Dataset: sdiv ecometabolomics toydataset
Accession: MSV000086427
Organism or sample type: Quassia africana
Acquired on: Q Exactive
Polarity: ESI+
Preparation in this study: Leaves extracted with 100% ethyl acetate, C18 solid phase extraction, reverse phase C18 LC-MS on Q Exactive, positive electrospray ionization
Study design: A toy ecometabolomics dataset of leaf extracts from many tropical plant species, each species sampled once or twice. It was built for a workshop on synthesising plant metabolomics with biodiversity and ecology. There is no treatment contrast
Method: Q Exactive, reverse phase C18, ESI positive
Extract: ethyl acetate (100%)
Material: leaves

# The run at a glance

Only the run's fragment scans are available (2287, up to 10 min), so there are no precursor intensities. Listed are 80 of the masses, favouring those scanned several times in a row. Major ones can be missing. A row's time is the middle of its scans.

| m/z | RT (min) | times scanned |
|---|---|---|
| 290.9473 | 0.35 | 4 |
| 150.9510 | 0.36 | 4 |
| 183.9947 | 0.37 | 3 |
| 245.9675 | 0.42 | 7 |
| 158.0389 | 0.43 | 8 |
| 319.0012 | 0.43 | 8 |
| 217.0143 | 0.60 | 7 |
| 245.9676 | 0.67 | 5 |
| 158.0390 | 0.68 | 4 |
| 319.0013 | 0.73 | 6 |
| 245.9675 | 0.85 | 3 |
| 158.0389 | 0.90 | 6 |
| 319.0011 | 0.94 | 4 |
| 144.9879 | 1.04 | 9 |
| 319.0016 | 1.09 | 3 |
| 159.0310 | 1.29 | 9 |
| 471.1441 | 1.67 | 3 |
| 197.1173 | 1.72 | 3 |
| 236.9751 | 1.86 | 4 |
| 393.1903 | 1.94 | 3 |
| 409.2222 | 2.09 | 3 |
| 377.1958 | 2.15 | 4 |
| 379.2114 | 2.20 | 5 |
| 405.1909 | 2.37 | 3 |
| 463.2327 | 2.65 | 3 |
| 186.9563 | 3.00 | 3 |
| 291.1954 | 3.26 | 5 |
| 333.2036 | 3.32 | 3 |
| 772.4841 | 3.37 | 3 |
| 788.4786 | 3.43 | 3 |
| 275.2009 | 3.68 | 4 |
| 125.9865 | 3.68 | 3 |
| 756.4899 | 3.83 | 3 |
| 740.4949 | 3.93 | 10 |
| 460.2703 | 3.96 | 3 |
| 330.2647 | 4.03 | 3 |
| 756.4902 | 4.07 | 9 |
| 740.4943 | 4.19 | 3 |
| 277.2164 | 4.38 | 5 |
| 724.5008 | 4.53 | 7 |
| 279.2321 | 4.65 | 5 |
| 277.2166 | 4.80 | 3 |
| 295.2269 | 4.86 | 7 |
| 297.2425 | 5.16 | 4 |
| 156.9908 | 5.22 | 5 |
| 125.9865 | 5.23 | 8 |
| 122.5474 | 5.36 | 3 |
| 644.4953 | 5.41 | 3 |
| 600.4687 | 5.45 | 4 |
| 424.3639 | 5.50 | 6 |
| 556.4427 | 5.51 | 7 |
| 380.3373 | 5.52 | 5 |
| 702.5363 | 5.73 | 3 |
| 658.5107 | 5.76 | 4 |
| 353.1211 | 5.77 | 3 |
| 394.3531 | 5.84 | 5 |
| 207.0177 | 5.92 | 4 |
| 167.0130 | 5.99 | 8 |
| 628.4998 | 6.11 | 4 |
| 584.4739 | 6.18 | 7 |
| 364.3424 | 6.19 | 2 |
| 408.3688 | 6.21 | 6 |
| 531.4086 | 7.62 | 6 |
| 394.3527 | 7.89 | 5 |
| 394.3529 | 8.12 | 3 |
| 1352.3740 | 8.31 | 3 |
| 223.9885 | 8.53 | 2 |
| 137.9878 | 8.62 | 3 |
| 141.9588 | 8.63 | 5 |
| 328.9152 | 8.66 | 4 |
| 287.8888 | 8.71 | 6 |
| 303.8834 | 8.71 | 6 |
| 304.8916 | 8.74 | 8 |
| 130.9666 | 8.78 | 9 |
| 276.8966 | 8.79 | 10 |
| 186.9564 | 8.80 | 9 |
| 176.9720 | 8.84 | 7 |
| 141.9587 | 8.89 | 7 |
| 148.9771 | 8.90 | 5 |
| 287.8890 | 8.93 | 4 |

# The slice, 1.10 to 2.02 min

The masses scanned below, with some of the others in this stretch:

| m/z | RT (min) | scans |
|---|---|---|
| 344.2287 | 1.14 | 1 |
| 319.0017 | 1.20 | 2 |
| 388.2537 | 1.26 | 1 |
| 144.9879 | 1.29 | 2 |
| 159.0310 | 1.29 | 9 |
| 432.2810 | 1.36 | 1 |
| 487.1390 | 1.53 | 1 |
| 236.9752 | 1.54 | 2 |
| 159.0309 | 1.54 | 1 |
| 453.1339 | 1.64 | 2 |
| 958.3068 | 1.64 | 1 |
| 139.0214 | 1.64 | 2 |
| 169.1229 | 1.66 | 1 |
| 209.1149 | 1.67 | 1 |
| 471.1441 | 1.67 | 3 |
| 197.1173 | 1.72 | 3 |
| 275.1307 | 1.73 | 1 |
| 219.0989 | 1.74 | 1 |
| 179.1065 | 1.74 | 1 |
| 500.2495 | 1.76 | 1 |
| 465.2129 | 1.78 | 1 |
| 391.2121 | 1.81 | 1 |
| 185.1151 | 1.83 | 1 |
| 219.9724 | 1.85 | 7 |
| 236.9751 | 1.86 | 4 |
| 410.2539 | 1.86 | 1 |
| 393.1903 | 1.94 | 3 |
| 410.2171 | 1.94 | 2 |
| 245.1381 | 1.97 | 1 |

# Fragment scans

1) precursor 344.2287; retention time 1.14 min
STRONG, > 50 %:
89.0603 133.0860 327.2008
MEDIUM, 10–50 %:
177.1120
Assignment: Peaks explained: 177.1120 C8H17O4+, 133.0860 C6H13O3+, 89.0603 C4H9O2+. [M+NH4]+ of C14H30O8: heptaethylene glycol, OCCOCCOCCOCCOCCOCCOCCO. (p = 0.95). Class: Organooxygen compounds.
Chance of each structure for C14H30O8 [M+NH4]+:
heptaethylene glycol, OCCOCCOCCOCCOCCOCCOCCO, p=95%
something else, p=5%

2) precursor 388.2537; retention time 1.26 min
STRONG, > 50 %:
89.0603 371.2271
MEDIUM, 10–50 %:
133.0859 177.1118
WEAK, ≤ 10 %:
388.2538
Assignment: Fragments: 177.1118 C8H17O4+, 133.0859 C6H13O3+, 89.0603 C4H9O2+. [M+NH4]+ of C16H34O9: Octaethylene glycol, OCCOCCOCCOCCOCCOCCOCCOCCO. (p = 0.92).
Chance of each structure for C16H34O9 [M+NH4]+:
Octaethylene glycol, OCCOCCOCCOCCOCCOCCOCCOCCO, p=92%
something else, p=8%

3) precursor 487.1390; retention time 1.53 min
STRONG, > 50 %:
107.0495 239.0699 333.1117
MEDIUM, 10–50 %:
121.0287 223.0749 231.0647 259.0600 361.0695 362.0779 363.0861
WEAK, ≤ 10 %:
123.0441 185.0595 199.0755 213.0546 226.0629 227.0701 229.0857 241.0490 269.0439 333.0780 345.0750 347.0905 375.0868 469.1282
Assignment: Fragment formulas: 469.1282 C28H21O7+, 259.0600 C14H11O5+, 121.0287 C7H5O2+, 107.0495 C7H7O+. C28H23O8+; most likely C28H22O8 as [M+H]+. No structure assigned.

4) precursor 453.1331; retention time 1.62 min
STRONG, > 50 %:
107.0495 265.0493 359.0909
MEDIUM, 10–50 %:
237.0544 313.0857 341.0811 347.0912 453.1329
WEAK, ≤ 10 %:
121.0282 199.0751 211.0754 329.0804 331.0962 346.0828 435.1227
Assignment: Fragment formulas: 341.0811 C22H13O4+, 199.0751 C13H11O2+, 107.0495 C7H7O+. C28H21O6+; most likely C28H20O6 as [M+H]+. No structure assigned.

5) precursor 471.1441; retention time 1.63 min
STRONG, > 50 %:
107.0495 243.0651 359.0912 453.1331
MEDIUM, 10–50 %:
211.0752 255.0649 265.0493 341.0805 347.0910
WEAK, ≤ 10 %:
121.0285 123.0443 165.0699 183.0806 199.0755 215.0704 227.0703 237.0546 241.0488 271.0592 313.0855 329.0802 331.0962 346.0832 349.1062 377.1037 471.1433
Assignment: C28H23O7+; most likely C28H22O7 as [M+H]+. No structure assigned. (p = 0.98).
Chance of each structure for C28H22O7 [M+H]+:
Ampelopsin A, Oc1ccc(C2Oc3cc(O)cc4c3C2c2cc(O)cc(O)c2C(c2ccc(O)cc2)C4O)cc1, p=33%
Oc1ccc(C(O)C2c3cc(O)cc4c3C(c3cc(O)cc(O)c32)C(c2ccc(O)cc2)O4)cc1, p=4%
Oc1ccc(C2OC3c4cc(O)cc(O)c4C2c2cc(O)cc(O)c2C3c2ccc(O)cc2)cc1, p=3%
something else, p=60%

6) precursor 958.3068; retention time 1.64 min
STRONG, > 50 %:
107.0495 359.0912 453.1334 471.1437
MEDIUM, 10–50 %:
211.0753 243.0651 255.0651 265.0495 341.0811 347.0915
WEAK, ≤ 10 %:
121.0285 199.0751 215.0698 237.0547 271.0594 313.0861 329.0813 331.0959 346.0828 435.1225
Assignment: Appears at about the same time as scan 5, and the two masses fit one molecule, C28H22O7, as [M+H]+ there and [2M+NH4]+ here. The ion is then C56H48NO14+.

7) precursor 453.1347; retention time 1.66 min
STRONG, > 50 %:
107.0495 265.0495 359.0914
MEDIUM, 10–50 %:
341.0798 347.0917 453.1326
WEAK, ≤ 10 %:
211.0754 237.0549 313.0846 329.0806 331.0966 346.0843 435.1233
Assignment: Elutes with scan 5, and together they fit one molecule, C28H22O7, as [M+H]+ there and [M+H-H2O]+ here. That would make the ion C28H21O6+.

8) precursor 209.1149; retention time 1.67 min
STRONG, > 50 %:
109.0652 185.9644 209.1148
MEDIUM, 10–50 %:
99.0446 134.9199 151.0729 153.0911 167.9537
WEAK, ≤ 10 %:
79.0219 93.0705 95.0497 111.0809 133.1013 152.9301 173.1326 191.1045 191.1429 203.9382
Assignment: Fragment formulas: 153.0911 C9H13O2+, 109.0652 C7H9O+. C10H18NaO3+; most likely C10H18O3 as [M+Na]+. No structure assigned. (p = 0.91)

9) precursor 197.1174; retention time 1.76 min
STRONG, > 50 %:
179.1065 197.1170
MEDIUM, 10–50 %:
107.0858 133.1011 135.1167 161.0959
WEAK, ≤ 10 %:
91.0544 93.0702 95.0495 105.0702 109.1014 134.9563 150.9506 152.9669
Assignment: Losses: H2O (water) to 179.1065, H4O2 (two waters) to 161.0959. [M+H]+ of Loliolide (C11H16O3); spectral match. C1(C)(C)CC(O)CC2(C)OC(=O)C=C12

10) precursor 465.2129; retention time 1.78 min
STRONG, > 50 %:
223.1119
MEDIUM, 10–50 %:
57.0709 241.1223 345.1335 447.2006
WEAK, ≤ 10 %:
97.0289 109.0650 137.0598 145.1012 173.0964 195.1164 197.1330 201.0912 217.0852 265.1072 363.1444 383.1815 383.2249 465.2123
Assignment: Peaks explained: 345.1335 C19H21O6+, 241.1223 C16H17O2+, 223.1119 C16H15O+, 137.0598 C8H9O2+, 109.0650 C7H9O+, 57.0709 C4H9+. Tentative composition C24H33O9+. (p = 0.61)

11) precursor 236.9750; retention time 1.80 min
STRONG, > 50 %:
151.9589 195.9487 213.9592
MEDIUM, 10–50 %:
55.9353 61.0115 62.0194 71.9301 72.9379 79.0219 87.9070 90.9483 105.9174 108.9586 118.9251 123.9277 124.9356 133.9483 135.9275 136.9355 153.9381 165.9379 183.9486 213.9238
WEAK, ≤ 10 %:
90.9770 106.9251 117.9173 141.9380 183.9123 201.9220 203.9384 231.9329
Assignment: Reads as inorganic or metal-containing ion. (p = 0.80)

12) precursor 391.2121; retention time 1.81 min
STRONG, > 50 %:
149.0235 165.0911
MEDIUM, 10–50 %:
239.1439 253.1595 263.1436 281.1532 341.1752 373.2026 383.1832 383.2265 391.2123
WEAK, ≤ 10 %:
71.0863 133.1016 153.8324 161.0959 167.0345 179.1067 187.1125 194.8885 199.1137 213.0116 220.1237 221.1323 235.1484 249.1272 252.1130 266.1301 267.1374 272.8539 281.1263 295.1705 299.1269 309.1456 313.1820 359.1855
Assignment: Fragments: 341.1752 C21H25O4+, 263.1436 C19H19O+, 165.0911 C10H13O2+, 149.0235 C8H5O3+. C22H31O6+; most likely C22H30O6 as [M+H]+. No structure assigned. (p = 0.93).
Chance of each structure:
Neoquassin, COC1=CC(C)C2CC3OC(O)CC4C(C)=C(OC)C(=O)C(C2(C)C1=O)C34C as [M+H]+, p=25%
Nigakilactone F, COC1=CC(C)C2CC3OC(=O)CC4C(C)(O)C(OC)C(O)C(C2(C)C1=O)C34C as [M+H-H2O]+, p=11%
something else, p=64%

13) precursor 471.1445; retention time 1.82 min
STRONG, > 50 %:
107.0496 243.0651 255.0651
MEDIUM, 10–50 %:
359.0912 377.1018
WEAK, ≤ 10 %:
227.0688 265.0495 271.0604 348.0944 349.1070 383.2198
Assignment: Peaks explained: 255.0651 C15H11O4+, 243.0651 C14H11O4+, 107.0496 C7H7O+. C28H23O7+; most likely C28H22O7 as [M+H]+. No structure assigned. (p = 0.96).
Chance of each structure for C28H22O7 [M+H]+:
Ampelopsin A, Oc1ccc(C2Oc3cc(O)cc4c3C2c2cc(O)cc(O)c2C(c2ccc(O)cc2)C4O)cc1, p=33%
Oc1ccc(C(O)C2c3cc(O)cc4c3C(c3cc(O)cc(O)c32)C(c2ccc(O)cc2)O4)cc1, p=4%
Oc1ccc(C2OC3c4cc(O)cc(O)c4C2c2cc(O)cc(O)c2C3c2ccc(O)cc2)cc1, p=3%
something else, p=60%

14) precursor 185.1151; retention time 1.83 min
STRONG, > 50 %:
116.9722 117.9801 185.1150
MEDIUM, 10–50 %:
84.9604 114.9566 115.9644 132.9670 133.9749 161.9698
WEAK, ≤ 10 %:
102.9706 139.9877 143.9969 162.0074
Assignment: Reads as inorganic or metal-containing ion. (p = 0.80)

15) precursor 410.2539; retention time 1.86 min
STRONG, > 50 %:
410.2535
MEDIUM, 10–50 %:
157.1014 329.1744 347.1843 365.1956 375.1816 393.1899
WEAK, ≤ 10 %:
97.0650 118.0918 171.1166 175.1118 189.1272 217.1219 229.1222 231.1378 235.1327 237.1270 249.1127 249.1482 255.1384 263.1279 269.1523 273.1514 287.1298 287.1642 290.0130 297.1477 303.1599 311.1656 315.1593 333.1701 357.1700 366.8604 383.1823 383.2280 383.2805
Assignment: Assigned ions: 333.1701 C19H25O5+, 315.1593 C19H23O4+, 231.1378 C15H19O2+, 189.1272 C13H17O+, 171.1166 C13H15+, 157.1014 C12H13+. Tentative composition C22H36NO6+.

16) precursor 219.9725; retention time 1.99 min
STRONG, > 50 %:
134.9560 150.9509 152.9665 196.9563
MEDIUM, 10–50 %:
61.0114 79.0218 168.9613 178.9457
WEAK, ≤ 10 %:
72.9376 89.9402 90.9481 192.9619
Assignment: Reads as inorganic or metal-containing ion. (p = 0.80)

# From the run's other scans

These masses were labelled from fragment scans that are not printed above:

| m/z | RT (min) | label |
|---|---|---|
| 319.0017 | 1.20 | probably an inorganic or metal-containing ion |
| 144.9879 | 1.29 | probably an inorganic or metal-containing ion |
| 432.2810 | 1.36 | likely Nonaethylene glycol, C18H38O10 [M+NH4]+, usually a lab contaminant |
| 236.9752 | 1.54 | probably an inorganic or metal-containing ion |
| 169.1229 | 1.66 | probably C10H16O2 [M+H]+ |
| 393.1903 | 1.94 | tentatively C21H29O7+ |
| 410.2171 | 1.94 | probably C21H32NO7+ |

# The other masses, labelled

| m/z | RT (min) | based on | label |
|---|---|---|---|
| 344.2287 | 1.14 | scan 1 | heptaethylene glycol, C14H30O8 [M+NH4]+, usually a lab contaminant |
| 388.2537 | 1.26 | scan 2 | Octaethylene glycol, C16H34O9 [M+NH4]+, usually a lab contaminant |
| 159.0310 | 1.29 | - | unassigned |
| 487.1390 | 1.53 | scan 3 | probably C28H22O8 [M+H]+ |
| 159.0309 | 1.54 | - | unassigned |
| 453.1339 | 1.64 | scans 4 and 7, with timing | probably [M+H-H2O]+ of the molecule that gives 471.1441 (C28H22O7) |
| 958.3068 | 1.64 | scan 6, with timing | probably [2M+NH4]+ of the molecule that gives 471.1441 (C28H22O7) |
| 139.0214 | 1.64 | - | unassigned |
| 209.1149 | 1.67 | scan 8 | probably C10H18O3 [M+Na]+ |
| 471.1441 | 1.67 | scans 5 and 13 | probably C28H22O7 [M+H]+ |
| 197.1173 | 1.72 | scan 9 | putatively Loliolide, C11H16O3 [M+H]+ |
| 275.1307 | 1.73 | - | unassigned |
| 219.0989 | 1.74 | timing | probably [M+Na]+ of the molecule that gives 197.1173 (putatively Loliolide) |
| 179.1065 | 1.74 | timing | probably [M+H-H2O]+ of the molecule that gives 197.1173 (putatively Loliolide) |
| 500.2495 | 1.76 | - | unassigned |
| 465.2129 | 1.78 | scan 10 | tentatively C24H33O9+ |
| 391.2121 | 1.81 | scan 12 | probably C22H30O6 [M+H]+ |
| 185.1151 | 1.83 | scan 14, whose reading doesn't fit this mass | unassigned |
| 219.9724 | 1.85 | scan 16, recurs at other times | probably an inorganic or metal-containing ion (perhaps background, or a peak's tail) |
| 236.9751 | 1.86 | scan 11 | probably an inorganic or metal-containing ion |
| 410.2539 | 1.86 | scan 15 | tentatively C22H36NO6+ |
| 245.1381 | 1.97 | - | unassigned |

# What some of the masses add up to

- At 1.67 min, 3 masses probably come from one molecule, C28H22O7: 471.1441 [M+H]+, 453.1339 [M+H-H2O]+ and 958.3068 [2M+NH4]+.
- At 1.72 min, 3 masses probably come from one molecule, putatively Loliolide (C11H16O3): 197.1173 [M+H]+, 219.0989 [M+Na]+ and 179.1065 [M+H-H2O]+.